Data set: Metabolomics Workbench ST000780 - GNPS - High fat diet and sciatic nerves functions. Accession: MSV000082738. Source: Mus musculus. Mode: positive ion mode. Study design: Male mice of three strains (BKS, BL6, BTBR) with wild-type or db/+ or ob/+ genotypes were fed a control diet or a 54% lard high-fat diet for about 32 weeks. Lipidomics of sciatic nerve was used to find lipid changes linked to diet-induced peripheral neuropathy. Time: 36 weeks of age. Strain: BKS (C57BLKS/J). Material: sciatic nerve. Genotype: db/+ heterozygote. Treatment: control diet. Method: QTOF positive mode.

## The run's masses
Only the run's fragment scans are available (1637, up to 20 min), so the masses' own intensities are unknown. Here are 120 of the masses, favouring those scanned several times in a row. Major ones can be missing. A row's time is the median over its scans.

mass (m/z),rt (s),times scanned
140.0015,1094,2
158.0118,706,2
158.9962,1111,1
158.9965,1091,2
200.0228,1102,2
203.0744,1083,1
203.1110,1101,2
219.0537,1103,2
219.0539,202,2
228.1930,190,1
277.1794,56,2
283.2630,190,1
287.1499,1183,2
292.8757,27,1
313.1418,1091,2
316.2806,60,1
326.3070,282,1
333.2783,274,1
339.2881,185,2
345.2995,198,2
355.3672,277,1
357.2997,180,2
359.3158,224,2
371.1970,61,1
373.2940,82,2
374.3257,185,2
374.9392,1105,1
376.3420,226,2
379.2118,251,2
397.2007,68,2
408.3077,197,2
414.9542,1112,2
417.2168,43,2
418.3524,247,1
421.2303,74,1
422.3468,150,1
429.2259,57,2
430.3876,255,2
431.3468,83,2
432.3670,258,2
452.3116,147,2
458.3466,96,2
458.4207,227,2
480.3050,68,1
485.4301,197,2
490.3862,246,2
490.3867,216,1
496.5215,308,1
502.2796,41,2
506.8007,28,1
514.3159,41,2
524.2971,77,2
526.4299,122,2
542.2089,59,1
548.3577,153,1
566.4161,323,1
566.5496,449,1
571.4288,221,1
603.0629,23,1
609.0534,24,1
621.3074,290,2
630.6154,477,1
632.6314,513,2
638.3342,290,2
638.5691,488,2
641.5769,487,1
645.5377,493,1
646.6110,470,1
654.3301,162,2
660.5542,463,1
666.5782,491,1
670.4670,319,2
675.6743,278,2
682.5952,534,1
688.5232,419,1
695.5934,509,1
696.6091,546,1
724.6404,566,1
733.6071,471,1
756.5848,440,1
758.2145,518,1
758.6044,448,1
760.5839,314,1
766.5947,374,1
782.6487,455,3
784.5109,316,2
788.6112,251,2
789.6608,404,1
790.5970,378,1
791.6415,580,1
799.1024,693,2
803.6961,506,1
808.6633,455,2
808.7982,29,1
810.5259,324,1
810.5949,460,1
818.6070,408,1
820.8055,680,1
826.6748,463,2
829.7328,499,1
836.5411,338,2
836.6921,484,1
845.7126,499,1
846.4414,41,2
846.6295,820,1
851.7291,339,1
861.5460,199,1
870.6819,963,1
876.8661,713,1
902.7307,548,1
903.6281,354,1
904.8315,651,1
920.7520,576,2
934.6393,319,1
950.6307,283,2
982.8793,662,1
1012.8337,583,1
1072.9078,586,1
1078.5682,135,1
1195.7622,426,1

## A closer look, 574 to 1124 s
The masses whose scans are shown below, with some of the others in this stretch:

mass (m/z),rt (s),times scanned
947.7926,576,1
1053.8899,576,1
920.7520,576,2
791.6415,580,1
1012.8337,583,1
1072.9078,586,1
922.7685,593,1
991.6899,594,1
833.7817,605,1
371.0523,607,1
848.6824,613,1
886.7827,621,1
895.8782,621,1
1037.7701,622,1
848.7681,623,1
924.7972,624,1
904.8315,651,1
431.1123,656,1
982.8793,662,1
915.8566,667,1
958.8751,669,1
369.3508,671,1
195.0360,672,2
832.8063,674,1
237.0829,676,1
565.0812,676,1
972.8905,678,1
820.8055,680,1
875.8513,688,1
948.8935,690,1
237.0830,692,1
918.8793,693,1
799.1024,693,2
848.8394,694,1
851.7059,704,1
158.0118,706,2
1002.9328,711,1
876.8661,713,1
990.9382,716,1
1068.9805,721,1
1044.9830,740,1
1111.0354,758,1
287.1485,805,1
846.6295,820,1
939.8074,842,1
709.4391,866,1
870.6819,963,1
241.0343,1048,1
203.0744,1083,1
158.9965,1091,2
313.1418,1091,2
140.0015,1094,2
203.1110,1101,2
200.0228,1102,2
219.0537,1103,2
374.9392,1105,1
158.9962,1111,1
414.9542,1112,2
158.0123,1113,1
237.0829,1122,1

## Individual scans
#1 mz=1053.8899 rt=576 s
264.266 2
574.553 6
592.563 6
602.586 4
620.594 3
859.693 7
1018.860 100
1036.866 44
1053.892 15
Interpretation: Best ion formula, uncertain: C62H121N2O10+. This ion alone may not settle the call.
Peak assignments: 592.563 C38H74NO3+ | 602.586 C40H76NO2+ | 1018.860 C62H116NO9+ | 1053.892 C62H121N2O10+ (precursor)

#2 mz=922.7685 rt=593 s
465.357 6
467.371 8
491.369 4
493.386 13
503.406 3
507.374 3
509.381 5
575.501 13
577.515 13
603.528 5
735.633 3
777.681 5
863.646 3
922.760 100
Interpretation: Best ion formula, uncertain: C59H102NO6+. The selected precursor is its M+2 isotope peak.

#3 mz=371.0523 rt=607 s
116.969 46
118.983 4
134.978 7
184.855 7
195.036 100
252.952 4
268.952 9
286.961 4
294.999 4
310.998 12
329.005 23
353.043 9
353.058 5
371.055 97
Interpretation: Likely metal adduct ion.

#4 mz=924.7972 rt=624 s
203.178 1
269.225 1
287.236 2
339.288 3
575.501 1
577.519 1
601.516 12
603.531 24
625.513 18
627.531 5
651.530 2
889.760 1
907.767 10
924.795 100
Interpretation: Composition C59H106NO6+; not identified further.

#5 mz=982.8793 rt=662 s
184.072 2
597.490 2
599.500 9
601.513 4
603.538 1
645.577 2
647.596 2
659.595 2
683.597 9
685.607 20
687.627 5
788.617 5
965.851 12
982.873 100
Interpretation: triacylglycerol; TG 60:5; C63H112O6; [M+NH4]+.
Peak assignments: 597.490 C39H65O4+ | 599.500 C39H67O4+ | 603.538 C39H71O4+ | 647.596 C42H79O4+ | 659.595 C43H79O4+ | 683.597 C45H79O4+ | 687.627 C45H83O4+ | 965.851 C63H113O6+ | 982.873 C63H116NO6+ (precursor)

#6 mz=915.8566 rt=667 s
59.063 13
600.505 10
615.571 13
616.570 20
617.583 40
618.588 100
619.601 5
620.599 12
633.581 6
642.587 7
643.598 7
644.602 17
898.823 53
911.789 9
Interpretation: Best ion formula, uncertain: C59H112NO5+. The selected precursor is its M+1 isotope peak.

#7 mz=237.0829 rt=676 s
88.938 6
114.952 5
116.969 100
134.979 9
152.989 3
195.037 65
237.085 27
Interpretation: Likely inorganic or metal-containing ion.

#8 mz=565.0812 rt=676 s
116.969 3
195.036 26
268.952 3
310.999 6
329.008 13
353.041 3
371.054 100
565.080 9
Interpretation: Formula candidates: C16H27N2O16P2+, score 0.27.

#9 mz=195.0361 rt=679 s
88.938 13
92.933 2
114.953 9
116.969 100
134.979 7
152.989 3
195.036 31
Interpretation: Likely inorganic or metal-containing ion.

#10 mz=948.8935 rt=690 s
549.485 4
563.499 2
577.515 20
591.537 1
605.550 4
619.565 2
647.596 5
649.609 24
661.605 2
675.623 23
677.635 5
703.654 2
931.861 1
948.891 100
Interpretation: Composition C60H118NO6+; not identified further.

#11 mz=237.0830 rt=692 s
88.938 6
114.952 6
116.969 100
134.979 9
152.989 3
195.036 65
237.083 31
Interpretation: Likely inorganic or metal-containing ion.

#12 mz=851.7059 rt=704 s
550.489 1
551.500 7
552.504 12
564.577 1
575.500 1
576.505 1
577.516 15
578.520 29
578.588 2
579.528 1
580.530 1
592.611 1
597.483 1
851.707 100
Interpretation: Composition C53H96NaO6+; not identified further. This ion alone may not settle the call.

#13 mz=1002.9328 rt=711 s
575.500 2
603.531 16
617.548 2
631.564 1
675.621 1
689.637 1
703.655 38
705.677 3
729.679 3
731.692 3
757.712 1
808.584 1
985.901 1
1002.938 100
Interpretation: Composition C64H124NO6+; not identified further.

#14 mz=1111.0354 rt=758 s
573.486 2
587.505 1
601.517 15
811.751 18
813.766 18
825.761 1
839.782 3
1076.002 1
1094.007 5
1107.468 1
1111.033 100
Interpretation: Best ion formula, uncertain: C72H136NO6+.
Peak assignments: 811.751 C54H99O4+ | 813.766 C54H101O4+ | 839.782 C56H103O4+ | 1094.007 C72H133O6+ | 1111.033 C72H136NO6+ (precursor)

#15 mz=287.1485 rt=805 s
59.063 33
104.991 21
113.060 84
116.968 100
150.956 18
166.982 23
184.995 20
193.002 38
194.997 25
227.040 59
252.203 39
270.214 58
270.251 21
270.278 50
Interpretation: Best ion formula, uncertain: C14H23O6+. This spectrum alone may not be enough to confirm it.

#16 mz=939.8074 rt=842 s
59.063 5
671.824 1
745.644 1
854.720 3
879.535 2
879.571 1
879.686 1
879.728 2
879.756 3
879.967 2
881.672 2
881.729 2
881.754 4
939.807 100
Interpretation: Best ion formula, uncertain: C59H107N2O6+. This ion alone may not settle the call.

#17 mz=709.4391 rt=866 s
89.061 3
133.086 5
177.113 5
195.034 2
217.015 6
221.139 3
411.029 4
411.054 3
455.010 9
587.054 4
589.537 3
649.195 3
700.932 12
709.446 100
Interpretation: Small ions: 133.086 C6H13O3+, 89.061 C4H9O2+.

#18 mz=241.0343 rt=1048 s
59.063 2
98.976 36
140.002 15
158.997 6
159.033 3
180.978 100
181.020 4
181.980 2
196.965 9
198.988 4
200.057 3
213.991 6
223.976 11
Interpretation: Likely metal adduct ion.

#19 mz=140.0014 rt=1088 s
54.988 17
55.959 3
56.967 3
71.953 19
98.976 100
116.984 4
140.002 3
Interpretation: Likely inorganic or metal-containing ion.

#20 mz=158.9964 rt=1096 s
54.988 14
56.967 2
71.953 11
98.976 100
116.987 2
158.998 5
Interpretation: Likely inorganic or metal-containing ion.

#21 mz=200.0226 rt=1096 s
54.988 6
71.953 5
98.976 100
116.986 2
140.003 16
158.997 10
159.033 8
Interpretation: Reads as calcium adduct ion (CaC6H10NO4+).

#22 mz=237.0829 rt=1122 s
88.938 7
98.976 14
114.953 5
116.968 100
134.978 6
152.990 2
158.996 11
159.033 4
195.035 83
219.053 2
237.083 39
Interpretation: Likely inorganic or metal-containing ion.

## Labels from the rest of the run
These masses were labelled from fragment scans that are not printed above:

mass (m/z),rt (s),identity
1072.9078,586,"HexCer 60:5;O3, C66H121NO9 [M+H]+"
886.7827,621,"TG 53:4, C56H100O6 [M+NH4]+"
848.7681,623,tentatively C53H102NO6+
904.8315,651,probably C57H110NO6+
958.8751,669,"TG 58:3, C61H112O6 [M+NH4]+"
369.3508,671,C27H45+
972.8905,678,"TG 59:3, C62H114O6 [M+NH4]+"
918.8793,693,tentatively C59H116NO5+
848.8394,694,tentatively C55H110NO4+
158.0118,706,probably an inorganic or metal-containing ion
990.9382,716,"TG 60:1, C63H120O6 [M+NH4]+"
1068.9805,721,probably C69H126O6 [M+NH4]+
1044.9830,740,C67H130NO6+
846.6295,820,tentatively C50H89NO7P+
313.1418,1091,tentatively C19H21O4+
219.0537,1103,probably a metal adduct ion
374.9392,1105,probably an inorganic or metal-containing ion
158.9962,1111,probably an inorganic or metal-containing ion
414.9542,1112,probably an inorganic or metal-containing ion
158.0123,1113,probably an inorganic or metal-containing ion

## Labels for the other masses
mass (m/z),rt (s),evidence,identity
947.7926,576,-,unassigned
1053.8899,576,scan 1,tentatively C62H121N2O10+
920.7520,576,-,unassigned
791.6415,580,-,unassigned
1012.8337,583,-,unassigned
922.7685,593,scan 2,perhaps an isotope peak of C59H102NO6+
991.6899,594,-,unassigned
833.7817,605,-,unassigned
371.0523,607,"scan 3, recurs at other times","probably a metal adduct ion (perhaps background, or a peak's tail)"
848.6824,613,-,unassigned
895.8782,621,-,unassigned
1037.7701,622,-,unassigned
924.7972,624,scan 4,probably C59H106NO6+
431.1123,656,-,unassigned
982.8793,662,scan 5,"TG 60:5, C63H112O6 [M+NH4]+"
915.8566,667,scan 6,perhaps an isotope peak of C59H112NO5+
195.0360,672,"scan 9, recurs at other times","probably an inorganic or metal-containing ion (perhaps background, or a peak's tail)"
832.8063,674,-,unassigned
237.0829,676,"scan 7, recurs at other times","probably an inorganic or metal-containing ion (perhaps background, or a peak's tail)"
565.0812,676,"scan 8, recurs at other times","unassigned (perhaps background, or a peak's tail)"
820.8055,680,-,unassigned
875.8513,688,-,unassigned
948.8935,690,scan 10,probably C60H118NO6+
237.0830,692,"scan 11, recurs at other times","probably an inorganic or metal-containing ion (perhaps background, or a peak's tail)"
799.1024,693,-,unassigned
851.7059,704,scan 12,probably C53H96NaO6+
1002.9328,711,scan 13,probably C64H124NO6+
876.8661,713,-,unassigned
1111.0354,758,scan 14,tentatively C72H136NO6+
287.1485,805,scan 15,tentatively C14H23O6+
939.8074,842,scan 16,tentatively C59H107N2O6+
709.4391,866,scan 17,unassigned
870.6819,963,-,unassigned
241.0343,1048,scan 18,probably a metal adduct ion
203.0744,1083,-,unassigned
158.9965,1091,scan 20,probably an inorganic or metal-containing ion
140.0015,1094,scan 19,probably an inorganic or metal-containing ion
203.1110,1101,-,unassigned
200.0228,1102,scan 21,probably a calcium adduct ion
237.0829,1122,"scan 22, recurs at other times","probably an inorganic or metal-containing ion (perhaps background, or a peak's tail)"